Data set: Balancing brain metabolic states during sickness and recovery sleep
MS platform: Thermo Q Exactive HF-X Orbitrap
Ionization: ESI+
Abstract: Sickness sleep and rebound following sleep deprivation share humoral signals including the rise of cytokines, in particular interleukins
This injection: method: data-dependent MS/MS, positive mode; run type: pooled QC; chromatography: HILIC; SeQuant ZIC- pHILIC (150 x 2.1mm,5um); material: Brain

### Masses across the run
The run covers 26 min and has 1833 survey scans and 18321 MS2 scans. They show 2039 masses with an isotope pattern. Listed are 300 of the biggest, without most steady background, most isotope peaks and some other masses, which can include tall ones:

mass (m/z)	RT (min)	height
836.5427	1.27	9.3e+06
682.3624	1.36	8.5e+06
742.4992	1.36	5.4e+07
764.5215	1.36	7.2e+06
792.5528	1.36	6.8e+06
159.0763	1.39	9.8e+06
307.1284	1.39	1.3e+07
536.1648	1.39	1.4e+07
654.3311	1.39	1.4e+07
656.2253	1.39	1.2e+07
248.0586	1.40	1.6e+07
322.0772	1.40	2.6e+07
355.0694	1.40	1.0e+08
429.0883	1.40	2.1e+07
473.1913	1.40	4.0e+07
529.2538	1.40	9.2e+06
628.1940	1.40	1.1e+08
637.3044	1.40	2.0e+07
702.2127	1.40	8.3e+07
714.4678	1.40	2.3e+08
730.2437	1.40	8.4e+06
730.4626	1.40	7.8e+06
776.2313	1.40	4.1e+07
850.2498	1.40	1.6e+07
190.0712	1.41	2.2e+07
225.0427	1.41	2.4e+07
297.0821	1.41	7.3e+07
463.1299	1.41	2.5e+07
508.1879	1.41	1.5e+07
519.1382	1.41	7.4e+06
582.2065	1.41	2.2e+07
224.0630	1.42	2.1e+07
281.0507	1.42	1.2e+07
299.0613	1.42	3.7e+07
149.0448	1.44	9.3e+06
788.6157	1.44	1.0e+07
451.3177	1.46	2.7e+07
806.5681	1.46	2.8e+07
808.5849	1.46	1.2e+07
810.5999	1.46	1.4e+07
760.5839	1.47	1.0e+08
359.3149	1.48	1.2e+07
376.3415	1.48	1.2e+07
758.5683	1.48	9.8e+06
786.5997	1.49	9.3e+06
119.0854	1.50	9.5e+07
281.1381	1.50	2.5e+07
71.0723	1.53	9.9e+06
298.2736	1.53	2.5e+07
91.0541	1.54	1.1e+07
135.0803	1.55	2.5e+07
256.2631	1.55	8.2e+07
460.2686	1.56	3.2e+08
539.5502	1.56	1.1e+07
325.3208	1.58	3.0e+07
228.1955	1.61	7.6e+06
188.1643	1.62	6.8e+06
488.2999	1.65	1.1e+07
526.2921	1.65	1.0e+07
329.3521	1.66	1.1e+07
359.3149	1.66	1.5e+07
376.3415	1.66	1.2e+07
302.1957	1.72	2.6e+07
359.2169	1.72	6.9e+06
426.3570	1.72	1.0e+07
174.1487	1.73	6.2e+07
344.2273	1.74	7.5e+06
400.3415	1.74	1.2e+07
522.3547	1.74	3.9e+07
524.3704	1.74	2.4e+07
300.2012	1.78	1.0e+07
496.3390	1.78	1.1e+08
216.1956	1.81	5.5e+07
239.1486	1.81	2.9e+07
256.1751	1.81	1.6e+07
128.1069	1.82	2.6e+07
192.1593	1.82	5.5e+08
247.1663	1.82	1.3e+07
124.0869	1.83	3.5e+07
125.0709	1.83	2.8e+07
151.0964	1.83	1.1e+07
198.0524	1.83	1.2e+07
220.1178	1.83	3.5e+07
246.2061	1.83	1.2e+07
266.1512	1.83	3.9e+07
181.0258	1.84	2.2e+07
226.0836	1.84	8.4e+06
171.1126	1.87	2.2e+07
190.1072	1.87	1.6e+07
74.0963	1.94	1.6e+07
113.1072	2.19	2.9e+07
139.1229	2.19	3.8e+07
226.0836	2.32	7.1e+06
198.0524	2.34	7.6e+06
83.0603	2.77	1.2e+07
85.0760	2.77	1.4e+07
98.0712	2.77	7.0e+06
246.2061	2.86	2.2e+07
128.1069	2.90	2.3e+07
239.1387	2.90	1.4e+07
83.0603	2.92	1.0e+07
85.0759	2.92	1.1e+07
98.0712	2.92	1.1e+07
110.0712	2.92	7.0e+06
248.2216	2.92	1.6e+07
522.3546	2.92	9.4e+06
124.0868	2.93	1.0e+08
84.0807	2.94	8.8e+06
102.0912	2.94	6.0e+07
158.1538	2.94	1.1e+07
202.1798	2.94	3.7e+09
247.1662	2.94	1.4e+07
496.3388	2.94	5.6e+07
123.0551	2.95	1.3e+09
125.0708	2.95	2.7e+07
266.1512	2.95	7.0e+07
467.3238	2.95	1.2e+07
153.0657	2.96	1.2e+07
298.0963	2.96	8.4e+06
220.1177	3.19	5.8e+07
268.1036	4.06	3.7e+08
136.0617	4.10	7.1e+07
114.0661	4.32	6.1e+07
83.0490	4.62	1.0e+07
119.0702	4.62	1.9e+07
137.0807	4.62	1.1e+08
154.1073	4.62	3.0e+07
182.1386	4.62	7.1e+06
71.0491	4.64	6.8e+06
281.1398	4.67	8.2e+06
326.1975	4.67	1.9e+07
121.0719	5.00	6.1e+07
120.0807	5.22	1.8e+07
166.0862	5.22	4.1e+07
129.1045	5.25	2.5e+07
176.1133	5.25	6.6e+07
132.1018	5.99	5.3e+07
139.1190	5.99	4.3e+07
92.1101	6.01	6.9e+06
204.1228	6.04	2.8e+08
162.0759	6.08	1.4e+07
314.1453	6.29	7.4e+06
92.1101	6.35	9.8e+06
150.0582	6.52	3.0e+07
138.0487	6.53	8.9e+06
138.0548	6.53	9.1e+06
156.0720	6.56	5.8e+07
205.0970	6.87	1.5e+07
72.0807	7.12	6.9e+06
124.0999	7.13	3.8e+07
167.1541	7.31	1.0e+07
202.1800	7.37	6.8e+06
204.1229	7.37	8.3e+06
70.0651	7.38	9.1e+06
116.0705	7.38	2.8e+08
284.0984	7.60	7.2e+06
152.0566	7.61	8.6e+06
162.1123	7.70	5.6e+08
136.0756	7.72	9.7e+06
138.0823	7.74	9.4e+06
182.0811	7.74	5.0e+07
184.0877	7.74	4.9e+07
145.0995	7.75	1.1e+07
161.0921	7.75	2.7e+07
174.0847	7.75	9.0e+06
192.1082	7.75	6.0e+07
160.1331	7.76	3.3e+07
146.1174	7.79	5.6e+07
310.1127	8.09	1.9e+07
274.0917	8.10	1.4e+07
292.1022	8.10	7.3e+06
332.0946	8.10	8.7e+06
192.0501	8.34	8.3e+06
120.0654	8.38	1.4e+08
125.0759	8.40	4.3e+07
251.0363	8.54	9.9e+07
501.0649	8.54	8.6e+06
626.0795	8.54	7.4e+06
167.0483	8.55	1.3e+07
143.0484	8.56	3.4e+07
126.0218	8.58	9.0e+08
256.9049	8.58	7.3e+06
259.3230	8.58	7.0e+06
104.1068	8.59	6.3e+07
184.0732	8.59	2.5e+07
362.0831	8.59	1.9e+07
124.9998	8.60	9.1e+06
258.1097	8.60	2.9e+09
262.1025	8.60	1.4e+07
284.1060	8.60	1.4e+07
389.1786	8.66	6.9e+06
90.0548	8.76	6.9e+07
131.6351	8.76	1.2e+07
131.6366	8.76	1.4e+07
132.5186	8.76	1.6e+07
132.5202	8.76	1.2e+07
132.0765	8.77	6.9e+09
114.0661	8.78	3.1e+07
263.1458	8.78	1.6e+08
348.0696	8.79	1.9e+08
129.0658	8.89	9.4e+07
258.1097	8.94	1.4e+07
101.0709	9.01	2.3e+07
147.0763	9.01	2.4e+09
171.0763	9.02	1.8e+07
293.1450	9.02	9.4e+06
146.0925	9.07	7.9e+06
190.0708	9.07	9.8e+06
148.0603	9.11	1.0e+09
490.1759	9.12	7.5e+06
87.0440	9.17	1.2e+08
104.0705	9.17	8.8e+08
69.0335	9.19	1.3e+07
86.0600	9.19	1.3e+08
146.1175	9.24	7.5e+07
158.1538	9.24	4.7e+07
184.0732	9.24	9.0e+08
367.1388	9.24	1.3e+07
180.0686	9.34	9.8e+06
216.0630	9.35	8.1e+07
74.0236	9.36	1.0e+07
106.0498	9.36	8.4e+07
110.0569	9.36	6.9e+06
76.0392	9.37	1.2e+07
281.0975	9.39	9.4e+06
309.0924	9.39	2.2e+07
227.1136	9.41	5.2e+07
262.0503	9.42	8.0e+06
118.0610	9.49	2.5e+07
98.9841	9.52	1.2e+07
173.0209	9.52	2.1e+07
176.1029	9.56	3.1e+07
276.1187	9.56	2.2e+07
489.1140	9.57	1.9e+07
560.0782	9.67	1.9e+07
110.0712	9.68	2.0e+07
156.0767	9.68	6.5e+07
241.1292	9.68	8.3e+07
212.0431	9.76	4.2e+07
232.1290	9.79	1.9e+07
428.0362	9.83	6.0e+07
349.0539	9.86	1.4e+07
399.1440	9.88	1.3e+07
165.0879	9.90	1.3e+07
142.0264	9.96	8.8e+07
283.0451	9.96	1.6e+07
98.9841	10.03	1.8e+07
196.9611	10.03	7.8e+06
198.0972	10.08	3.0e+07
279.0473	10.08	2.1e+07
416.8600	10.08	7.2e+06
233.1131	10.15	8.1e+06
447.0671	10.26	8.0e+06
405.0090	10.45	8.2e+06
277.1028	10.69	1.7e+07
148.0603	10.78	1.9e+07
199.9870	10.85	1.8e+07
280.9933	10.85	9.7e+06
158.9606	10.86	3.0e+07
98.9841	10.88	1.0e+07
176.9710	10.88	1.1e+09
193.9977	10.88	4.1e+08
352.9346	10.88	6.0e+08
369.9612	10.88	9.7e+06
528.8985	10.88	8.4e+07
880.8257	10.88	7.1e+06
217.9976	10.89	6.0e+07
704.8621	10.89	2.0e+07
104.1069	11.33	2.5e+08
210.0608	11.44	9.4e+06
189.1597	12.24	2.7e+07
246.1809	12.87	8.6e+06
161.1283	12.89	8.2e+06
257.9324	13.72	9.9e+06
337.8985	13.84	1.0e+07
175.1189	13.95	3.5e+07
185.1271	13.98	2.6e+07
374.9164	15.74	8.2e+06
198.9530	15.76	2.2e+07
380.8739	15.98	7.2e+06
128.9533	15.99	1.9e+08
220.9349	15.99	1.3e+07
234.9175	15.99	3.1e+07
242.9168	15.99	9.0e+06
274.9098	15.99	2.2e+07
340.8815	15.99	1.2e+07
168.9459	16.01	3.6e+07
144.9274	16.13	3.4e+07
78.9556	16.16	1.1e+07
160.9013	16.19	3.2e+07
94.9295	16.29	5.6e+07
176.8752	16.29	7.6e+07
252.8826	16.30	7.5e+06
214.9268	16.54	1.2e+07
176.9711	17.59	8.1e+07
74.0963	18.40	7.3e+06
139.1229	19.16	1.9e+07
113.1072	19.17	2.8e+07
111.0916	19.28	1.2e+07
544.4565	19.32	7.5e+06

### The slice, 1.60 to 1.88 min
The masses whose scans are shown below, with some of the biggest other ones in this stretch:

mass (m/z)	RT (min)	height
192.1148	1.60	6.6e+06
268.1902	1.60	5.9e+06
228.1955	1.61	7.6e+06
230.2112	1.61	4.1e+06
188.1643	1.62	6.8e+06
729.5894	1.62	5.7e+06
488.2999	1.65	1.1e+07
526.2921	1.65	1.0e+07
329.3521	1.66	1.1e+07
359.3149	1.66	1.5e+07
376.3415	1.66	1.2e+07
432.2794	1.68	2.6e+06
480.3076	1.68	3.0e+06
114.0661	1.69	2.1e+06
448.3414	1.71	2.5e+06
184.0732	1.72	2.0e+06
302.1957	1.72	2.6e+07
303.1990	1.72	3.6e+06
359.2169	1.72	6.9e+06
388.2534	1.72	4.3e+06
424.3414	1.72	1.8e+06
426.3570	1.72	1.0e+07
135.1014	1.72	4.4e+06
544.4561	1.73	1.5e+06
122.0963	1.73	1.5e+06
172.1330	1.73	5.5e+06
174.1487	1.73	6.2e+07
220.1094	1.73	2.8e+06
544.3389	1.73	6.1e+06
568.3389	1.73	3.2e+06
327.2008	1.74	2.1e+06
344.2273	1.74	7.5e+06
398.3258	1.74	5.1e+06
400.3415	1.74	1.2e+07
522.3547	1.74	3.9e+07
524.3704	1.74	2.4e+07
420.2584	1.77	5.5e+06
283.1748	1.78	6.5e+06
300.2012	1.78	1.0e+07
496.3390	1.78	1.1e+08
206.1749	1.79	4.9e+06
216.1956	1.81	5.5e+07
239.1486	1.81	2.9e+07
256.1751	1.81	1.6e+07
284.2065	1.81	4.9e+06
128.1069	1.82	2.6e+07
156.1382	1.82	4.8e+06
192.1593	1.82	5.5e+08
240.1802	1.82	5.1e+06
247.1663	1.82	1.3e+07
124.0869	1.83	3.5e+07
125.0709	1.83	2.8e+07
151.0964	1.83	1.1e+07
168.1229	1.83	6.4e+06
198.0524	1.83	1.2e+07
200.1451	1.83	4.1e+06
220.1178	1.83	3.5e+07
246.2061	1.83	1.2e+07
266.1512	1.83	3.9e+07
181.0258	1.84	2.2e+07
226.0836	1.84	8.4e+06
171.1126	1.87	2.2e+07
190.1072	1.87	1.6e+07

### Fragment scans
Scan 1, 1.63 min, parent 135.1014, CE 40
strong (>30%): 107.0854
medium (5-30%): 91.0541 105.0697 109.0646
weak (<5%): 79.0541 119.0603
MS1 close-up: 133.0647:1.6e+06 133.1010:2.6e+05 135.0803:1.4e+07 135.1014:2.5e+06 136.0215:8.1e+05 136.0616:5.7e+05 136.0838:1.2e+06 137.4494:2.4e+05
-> Composition C6H15O3+; not identified further. Another ion of the same compound would help confirm this. Some main peaks are unassigned, so the spectrum may be mixed. The spectrum may be mixed.

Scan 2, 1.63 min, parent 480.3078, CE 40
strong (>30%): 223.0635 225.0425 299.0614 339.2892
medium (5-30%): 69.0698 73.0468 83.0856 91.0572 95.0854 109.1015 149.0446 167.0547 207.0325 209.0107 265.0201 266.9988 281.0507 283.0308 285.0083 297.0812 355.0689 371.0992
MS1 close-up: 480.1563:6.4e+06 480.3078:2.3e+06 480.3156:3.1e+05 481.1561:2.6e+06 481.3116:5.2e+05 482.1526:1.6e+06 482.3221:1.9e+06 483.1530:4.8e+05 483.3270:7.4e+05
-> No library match. No formula scored well. Mass differences fit C2H8NO4P to 339.2892. Small ions: 149.0446 C5H9O5+, 109.1015 C8H13+, 95.0854 C7H11+, 83.0856 C6H11+, 69.0698 C5H9+. The spectrum may be mixed.

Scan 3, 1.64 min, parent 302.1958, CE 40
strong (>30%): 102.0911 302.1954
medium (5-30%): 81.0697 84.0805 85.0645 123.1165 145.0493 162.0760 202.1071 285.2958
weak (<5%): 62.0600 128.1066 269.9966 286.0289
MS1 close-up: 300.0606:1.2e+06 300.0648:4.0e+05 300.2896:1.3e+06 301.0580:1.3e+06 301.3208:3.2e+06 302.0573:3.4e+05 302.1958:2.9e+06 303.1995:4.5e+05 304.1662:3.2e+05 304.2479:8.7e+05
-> [M+H]+ of C15H27NO5; a weak lead is CC1(C)CC(OC(=O)CCC(=O)O)CC(C)(C)N1CCO or something close to it. (p = 0.50).
Peak assignments:
302.1954 precursor
202.1071 C9H16NO4+
162.0760 C6H12NO4+
145.0493 C6H9O4+
128.1066 C7H14NO+
123.1165 C9H15+
102.0911 C5H12NO+
85.0645 C5H9O+
84.0805 C5H10N+
81.0697 C6H9+
62.0600 C2H8NO+

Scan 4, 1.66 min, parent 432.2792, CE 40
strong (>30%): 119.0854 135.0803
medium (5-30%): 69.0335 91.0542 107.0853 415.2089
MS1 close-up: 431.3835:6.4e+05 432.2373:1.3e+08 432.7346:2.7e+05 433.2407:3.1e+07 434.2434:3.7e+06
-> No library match. No formula scored well. Small ions: 135.0803 C9H11O+, 119.0854 C9H11+, 107.0853 C8H11+, 91.0542 C7H7+, 69.0335 C4H5O+. The spectrum may be mixed.

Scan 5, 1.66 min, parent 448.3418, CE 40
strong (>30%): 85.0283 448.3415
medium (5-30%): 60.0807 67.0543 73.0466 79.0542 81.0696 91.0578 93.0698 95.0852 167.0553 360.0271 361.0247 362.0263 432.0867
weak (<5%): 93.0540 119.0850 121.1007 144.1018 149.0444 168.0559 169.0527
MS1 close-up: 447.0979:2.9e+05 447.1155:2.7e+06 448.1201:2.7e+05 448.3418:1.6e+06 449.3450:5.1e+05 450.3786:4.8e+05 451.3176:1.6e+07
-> Composition C27H46NO4+; not identified further. (p = 0.98).
Peak assignments:
448.3415 precursor
144.1018 C7H14NO2+
121.1007 C9H13+
119.0850 C9H11+
95.0852 C7H11+
93.0698 C7H9+
93.0540 C3H9O3+
85.0283 C4H5O2+
81.0696 C6H9+
79.0542 C6H7+
67.0543 C5H7+
60.0807 C3H10N+

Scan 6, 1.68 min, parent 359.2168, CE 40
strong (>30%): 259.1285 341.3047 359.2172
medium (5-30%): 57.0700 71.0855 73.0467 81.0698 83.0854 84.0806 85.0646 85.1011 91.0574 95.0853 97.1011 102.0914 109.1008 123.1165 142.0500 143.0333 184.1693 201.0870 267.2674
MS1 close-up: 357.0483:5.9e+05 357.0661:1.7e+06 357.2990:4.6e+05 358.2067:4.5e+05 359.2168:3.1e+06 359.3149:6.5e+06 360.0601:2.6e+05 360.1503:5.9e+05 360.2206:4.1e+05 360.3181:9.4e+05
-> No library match. No formula scored well. Small ions: 142.0500 C6H8NO3+, 123.1165 C9H15+, 109.1008 C8H13+, 102.0914 C5H12NO+, 97.1011 C7H13+, 95.0853 C7H11+, 85.1011 C6H13+, 85.0646 C5H9O+, 84.0806 C5H10N+, 83.0854 C6H11+, 81.0698 C6H9+, 71.0855 C5H11+, 57.0700 C4H9+. The spectrum may be mixed.

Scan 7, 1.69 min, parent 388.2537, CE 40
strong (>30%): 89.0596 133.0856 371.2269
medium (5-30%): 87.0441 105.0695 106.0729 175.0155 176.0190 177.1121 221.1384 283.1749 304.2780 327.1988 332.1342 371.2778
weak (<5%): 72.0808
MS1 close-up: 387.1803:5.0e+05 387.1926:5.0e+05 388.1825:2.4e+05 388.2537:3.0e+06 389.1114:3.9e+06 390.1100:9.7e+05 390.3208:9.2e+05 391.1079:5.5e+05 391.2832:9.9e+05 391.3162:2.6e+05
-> Likely Octaethylene glycol, OCCOCCOCCOCCOCCOCCOCCOCCO (C16H34O9, [M+NH4]+). (p = 0.90). Class: Organooxygen compounds.
Peak assignments:
371.2269 C16H35O9+ (NH3 lost)
283.1749 C12H27O7+ from *OCCOCCOCCOCCOCCOCCO
177.1121 C8H17O4+ from *CCOCCOCCOCCO
133.0856 C6H13O3+ from *CCOCCOCCO
105.0695 C8H9+
89.0596 C4H9O2+ from *CCOCCO
87.0441 C4H7O2+
Candidates for C16H34O9 [M+NH4]+, with the chance of each:
Octaethylene glycol, OCCOCCOCCOCCOCCOCCOCCOCCO 90%
something else 10%

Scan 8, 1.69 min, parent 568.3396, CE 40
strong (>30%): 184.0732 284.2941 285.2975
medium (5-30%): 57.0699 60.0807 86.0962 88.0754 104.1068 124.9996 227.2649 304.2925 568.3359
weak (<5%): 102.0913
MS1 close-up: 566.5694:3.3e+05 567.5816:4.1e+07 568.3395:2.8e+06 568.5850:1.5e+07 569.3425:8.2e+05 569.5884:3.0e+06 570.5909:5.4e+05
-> Best ion formula, uncertain: C30H51NO7P+. This spectrum alone may not be enough to confirm it. (p = 0.72) The spectrum may be mixed.
Peak assignments:
568.3359 precursor
284.2941 C18H38NO+
184.0732 C5H15NO4P+
124.9996 C2H6O4P+
104.1068 C5H14NO+
102.0913 C5H12NO+
88.0754 C4H10NO+
86.0962 C5H12N+
60.0807 C3H10N+
57.0699 C4H9+

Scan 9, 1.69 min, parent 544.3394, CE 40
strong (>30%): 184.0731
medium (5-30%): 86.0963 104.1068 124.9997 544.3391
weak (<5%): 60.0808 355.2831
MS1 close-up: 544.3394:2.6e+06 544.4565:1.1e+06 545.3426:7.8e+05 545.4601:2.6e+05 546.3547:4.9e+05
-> Lipid LPC 20:4 (C28H50NO7P, [M+H]+); chains and positions are not fixed. (p = 0.93).
Peak assignments:
544.3391 precursor
355.2831 C21H39O4+
184.0731 C5H15NO4P+
124.9997 C2H6O4P+
104.1068 C5H14NO+
86.0963 C5H12N+
60.0808 C3H10N+

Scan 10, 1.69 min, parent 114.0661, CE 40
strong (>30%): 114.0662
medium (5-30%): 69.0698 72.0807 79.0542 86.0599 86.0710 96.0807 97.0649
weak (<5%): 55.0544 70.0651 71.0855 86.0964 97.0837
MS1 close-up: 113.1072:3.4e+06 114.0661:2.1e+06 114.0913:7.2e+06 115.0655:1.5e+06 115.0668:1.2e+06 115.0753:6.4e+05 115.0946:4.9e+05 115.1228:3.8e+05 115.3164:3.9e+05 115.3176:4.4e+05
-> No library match. No formula scored well. Mass differences fit CO to 86.0710. Small ions: 97.0649 C6H9O+, 86.0710 C3H8N3+, 86.0599 C4H8NO+, 70.0651 C4H8N+, 69.0698 C5H9+, 55.0544 C4H7+. The spectrum may be mixed.

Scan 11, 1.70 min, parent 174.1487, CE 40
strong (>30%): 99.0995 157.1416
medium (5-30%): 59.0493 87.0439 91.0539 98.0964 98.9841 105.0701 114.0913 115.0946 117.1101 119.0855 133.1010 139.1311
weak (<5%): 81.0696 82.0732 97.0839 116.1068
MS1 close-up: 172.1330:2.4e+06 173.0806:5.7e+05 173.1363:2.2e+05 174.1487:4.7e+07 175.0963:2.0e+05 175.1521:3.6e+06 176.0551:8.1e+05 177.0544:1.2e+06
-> C9H20NO2+; most likely C9H19NO2 as [M+H]+. No structure assigned. Some main peaks are unassigned, so the spectrum may be mixed.

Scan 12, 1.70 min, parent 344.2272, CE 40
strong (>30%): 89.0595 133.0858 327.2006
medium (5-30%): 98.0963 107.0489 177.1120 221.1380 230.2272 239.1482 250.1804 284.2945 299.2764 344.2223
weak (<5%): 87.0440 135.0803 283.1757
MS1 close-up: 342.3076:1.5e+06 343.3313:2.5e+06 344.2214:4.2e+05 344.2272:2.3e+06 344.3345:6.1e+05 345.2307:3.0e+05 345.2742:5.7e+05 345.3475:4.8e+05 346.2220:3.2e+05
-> heptaethylene glycol, OCCOCCOCCOCCOCCOCCOCCO; C14H30O8, [M+NH4]+. No standard was run. (p = 0.94). Class: Organooxygen compounds.
Peak assignments:
327.2006 C14H31O8+ (NH3 lost)
283.1757 C12H27O7+ from *OCCOCCOCCOCCOCCOCCO
239.1482 C10H23O6+ from *OCCOCCOCCOCCOCCO
177.1120 C8H17O4+ from *CCOCCOCCOCCO
135.0803 C9H11O+
133.0858 C6H13O3+ from *CCOCCOCCO
107.0489 C7H7O+
89.0595 C4H9O2+ from *CCOCCO
87.0440 C4H7O2+
Candidates for C14H30O8 [M+NH4]+, with the chance of each:
heptaethylene glycol, OCCOCCOCCOCCOCCOCCOCCO 94%
something else 6%

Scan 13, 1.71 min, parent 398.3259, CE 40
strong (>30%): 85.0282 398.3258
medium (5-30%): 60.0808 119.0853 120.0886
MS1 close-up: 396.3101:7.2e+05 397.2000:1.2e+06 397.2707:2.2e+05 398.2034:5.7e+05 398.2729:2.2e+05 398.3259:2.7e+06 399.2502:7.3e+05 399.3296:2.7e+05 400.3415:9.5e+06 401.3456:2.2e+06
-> Composition C23H44NO4+; not identified further. (p = 1.00). Class: Fatty Acyls.
Peak assignments:
398.3258 precursor
119.0853 C9H11+
85.0282 C4H5O2+
60.0808 C3H10N+

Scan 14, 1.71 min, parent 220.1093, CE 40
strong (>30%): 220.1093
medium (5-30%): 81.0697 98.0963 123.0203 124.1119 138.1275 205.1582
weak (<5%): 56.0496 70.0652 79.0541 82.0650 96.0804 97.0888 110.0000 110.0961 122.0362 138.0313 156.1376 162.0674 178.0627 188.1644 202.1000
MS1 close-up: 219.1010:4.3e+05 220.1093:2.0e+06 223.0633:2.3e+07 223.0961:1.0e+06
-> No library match. Tentative formulas, best first: C9H19NO3P+ 0.10. Mass differences fit C3H6 to 178.0627. Small ions: 156.1376 C9H18NO+, 138.1275 C9H16N+, 124.1119 C8H14N+, 110.0961 C7H12N+, 98.0963 C6H12N+, 96.0804 C6H10N+, 82.0650 C5H8N+, 81.0697 C6H9+, 79.0541 C6H7+, 70.0652 C4H8N+, 56.0496 C3H6N+.

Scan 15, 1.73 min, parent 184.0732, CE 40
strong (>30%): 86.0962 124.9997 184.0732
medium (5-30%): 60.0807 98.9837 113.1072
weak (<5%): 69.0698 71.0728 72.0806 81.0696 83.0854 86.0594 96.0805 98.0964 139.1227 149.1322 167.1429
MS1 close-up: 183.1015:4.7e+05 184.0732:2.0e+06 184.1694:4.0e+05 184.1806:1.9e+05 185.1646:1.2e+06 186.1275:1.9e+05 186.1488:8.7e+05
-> Elutes with scan 9, which has this ion among its fragments, so it may be a piece formed before the scan. Without that clue: Composition C5H15NO4P+; not identified further. May be an in-source fragment. (p = 1.00).
Peak assignments:
184.0732 precursor
124.9997 C2H6O4P+ (C3H9N lost)
98.9837 H4O4P+ (C5H11N lost)
86.0962 C5H12N+ (H3PO4 lost)
86.0594 C4H8NO+
72.0806 C4H10N+
69.0698 C5H9+
60.0807 C3H10N+

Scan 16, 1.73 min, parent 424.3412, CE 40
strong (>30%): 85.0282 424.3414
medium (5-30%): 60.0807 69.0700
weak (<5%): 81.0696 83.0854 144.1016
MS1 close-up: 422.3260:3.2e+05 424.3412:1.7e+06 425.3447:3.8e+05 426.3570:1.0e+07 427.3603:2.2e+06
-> Composition C25H46NO4+; not identified further. (p = 1.00). Class: Fatty Acyls.
Peak assignments:
424.3414 precursor
144.1016 C7H14NO2+
85.0282 C4H5O2+
83.0854 C6H11+
81.0696 C6H9+
69.0700 C5H9+
60.0807 C3H10N+

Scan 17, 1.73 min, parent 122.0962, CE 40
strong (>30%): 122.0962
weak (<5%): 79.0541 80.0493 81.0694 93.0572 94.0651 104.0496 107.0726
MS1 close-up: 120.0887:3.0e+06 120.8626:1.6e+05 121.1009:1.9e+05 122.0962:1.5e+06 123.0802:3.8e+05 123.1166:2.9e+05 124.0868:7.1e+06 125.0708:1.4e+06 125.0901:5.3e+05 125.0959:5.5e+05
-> Composition C8H12N+; not identified further. (p = 1.00).
Peak assignments:
122.0962 precursor
107.0726 C7H9N+•
94.0651 C6H8N+ (C2H4 lost)
93.0572 C6H7N+•
81.0694 C6H9+ (C2H3N lost)
80.0493 C5H6N+ (C3H6 lost)
79.0541 C6H7+ (C2H5N lost)

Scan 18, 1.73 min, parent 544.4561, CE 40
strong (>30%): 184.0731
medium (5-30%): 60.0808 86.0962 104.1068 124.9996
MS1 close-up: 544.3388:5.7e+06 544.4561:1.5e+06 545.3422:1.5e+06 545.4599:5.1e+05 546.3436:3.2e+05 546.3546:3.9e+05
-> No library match. No formula scored well. Small ions: 104.1068 C5H14NO+, 86.0962 C5H12N+, 60.0808 C3H10N+. The spectrum may be mixed.

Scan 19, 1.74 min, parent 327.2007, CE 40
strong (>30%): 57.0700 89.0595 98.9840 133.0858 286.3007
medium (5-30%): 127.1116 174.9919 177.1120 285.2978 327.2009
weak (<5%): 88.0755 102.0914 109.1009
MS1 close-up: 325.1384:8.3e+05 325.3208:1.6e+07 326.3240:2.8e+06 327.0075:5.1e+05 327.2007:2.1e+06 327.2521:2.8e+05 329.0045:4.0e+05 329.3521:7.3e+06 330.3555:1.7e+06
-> Elutes with scan 12, and the two masses fit one molecule, C14H30O8, as [M+NH4]+ there and [M+H]+ here. heptaethylene glycol, OCCOCCOCCOCCOCCOCCOCCO; C14H30O8, [M+H]+. No standard was run. (p = 1.00). Class: Organooxygen compounds.
Peak assignments:
327.2009 precursor
177.1120 C8H17O4+ from *CCOCCOCCOCCO
133.0858 C6H13O3+ from *CCOCCOCCO
127.1116 C8H15O+
109.1009 C8H13+
89.0595 C4H9O2+ from *CCOCCO
57.0700 C4H9+
Candidates for C14H30O8 [M+H]+, with the chance of each:
heptaethylene glycol, OCCOCCOCCOCCOCCOCCOCCO 100%
something else 0%

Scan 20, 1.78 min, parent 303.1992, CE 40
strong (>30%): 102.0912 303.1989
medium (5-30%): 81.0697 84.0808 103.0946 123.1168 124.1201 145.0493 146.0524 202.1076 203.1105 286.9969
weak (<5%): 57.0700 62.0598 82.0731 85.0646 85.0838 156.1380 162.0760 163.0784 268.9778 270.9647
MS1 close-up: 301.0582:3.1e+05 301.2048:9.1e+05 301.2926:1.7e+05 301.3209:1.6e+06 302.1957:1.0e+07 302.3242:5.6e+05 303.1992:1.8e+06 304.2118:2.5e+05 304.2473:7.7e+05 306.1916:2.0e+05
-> [M+H]+ of C15H27NO5; best candidate, uncertain: CC1(C)CC(OC(=O)CCC(=O)O)CC(C)(C)N1CCO. What was isolated is the M+1 isotope of that ion. (p = 0.56)

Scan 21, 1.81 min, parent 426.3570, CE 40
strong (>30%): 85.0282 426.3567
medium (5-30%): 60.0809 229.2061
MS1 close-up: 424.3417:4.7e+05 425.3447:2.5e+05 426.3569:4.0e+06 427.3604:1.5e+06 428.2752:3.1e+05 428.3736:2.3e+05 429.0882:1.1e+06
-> Composition C25H48NO4+; not identified further. (p = 1.00). Class: Fatty Acyls.
Peak assignments:
426.3567 precursor
85.0282 C4H5O2+
60.0809 C3H10N+

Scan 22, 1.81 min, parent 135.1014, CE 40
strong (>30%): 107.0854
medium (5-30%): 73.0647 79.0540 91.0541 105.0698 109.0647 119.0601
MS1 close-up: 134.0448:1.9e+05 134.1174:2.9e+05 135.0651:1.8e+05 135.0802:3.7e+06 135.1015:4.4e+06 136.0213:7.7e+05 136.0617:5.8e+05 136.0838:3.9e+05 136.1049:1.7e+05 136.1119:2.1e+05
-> Best ion formula, uncertain: C6H15O3+. Some main peaks are unassigned, so the spectrum may be mixed.

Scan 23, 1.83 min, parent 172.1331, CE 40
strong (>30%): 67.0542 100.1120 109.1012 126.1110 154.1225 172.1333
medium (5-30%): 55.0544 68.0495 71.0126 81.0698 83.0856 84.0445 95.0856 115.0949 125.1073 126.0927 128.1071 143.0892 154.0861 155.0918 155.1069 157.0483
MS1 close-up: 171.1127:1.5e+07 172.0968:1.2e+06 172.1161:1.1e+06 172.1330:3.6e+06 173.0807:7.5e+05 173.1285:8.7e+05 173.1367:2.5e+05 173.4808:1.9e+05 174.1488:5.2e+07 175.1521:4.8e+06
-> C9H18NO2+; most likely C9H17NO2 as [M+H]+. No structure assigned. (p = 0.79).
Peak assignments:
172.1333 precursor
155.1069 C9H15O2+ (NH3 lost)
154.1225 C9H16NO+ (H2O lost)
128.1071 C7H14NO+ (C2H4O lost)
109.1012 C8H13+ (CH5NO2 lost)
100.1120 C6H14N+ (C3H4O2 lost)
95.0856 C7H11+ (C2H7NO2 lost)
84.0445 C4H6NO+ (C5H12O lost)
83.0856 C6H11+ (C3H7NO2 lost)
81.0698 C6H9+ (C3H9NO2 lost)
71.0126 C3H3O2+
68.0495 C4H6N+
67.0542 C5H7+
55.0544 C4H7+

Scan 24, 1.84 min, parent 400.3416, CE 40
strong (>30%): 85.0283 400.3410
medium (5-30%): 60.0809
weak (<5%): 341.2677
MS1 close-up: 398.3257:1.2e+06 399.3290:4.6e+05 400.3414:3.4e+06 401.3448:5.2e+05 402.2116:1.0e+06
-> Composition C23H46NO4+; not identified further. (p = 1.00). Class: Fatty Acyls.
Peak assignments:
400.3410 precursor
341.2677 C20H37O4+ (C3H9N lost)
85.0283 C4H5O2+
60.0809 C3H10N+

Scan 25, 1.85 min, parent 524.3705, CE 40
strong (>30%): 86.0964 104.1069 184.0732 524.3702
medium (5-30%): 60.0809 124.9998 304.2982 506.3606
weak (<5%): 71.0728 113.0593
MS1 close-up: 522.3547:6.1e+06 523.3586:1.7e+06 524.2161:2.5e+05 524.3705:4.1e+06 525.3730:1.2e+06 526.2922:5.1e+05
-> Fragments are those of a lysophosphatidylcholine. Mass fits LPC 18:0, C26H54NO7P, as [M+H]+.
Peak assignments:
524.3702 precursor
506.3606 C26H53NO6P+ (H2O lost)
184.0732 C5H15NO4P+
124.9998 C2H6O4P+
113.0593 C6H9O2+
104.1069 C5H14NO+
86.0964 C5H12N+
60.0809 C3H10N+

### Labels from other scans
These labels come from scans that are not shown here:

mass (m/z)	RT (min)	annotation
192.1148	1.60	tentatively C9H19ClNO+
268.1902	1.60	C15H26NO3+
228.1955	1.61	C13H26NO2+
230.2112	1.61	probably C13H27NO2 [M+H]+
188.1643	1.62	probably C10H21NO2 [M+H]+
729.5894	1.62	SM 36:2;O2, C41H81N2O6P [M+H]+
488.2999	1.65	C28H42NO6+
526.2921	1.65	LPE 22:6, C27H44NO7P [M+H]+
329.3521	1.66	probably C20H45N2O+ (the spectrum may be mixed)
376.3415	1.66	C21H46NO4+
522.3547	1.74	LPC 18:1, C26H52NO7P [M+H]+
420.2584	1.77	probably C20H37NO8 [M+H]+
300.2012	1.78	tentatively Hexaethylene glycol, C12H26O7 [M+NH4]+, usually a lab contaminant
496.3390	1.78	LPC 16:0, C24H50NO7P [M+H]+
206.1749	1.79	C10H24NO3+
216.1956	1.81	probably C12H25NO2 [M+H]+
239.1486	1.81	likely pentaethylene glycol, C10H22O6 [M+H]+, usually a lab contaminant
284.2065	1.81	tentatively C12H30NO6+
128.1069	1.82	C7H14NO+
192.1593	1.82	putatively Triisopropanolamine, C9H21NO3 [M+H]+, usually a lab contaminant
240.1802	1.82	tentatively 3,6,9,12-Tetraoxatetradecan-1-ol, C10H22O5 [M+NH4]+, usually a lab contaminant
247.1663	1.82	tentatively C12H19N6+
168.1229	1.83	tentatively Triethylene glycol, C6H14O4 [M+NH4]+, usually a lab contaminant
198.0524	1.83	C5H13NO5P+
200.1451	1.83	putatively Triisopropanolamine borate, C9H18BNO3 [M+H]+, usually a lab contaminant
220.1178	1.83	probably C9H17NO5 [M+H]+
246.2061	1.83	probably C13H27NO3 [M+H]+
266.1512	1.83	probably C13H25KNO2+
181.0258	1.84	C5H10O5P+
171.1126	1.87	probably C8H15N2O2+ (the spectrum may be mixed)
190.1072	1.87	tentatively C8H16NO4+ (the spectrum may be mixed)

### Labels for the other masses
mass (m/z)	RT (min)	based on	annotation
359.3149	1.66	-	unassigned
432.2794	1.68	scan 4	unassigned
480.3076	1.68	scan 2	unassigned
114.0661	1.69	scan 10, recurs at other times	unassigned (perhaps background, or a peak's tail)
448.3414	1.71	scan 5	C27H46NO4+
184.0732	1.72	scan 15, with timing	C5H15NO4P+, probably an in-source fragment of the molecule that gives 524.3704 (LPC 18:0)
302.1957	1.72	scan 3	tentatively CC1(C)CC(OC(=O)CCC(=O)O)CC(C)(C)N1CCO or an isomer, C15H27NO5 [M+H]+, usually a lab contaminant
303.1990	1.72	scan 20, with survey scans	probably an isotope peak of 302.1957
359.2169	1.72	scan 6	unassigned
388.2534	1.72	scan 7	likely Octaethylene glycol, C16H34O9 [M+NH4]+, usually a lab contaminant
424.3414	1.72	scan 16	C25H46NO4+
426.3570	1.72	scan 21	C25H48NO4+
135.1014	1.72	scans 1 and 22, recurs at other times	probably C6H15O3+ (the spectrum may be mixed) (perhaps background, or a peak's tail)
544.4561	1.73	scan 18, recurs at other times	unassigned (perhaps background, or a peak's tail)
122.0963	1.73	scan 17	C8H12N+
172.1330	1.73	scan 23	probably C9H17NO2 [M+H]+
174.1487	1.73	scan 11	probably C9H19NO2 [M+H]+ (the spectrum may be mixed)
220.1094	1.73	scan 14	unassigned
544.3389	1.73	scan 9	LPC 20:4, C28H50NO7P [M+H]+
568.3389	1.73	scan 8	tentatively C30H51NO7P+ (the spectrum may be mixed)
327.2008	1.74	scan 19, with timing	probably [M+H]+ of the molecule that gives 344.2273 (heptaethylene glycol), usually a lab contaminant
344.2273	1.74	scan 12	heptaethylene glycol, C14H30O8 [M+NH4]+, usually a lab contaminant
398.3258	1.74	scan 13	C23H44NO4+
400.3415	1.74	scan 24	C23H46NO4+
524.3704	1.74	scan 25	LPC 18:0, C26H54NO7P [M+H]+
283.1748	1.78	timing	probably [M+H]+ of the molecule that gives 300.2012 (tentatively Hexaethylene glycol), usually a lab contaminant
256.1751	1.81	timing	probably [M+NH4]+ of the molecule that gives 239.1486 (likely pentaethylene glycol), usually a lab contaminant
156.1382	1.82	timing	probably [M+H-2H2O]+ of the molecule that gives 192.1593 (putatively Triisopropanolamine), usually a lab contaminant
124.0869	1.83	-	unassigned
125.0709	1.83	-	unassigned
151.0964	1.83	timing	probably [M+H]+ of the molecule that gives 168.1229 (tentatively Triethylene glycol), usually a lab contaminant
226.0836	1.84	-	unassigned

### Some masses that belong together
- At 1.74 min, 2 masses probably come from one molecule, LPC 18:0 (C26H54NO7P): 524.3704 [M+H]+ and 184.0732 fragment.
- At 1.74 min, 2 masses probably come from one molecule, heptaethylene glycol (C14H30O8), usually a lab contaminant: 344.2273 [M+NH4]+ and 327.2008 [M+H]+.
- At 1.78 min, 2 masses probably come from one molecule, tentatively Hexaethylene glycol (C12H26O7), usually a lab contaminant: 300.2012 [M+NH4]+ and 283.1748 [M+H]+.
- At 1.81 min, 2 masses probably come from one molecule, likely pentaethylene glycol (C10H22O6), usually a lab contaminant: 239.1486 [M+H]+ and 256.1751 [M+NH4]+.
- At 1.82 min, 2 masses probably come from one molecule, putatively Triisopropanolamine (C9H21NO3), usually a lab contaminant: 192.1593 [M+H]+ and 156.1382 [M+H-2H2O]+.
- At 1.83 min, 2 masses probably come from one molecule, tentatively Triethylene glycol (C6H14O4), usually a lab contaminant: 168.1229 [M+NH4]+ and 151.0964 [M+H]+.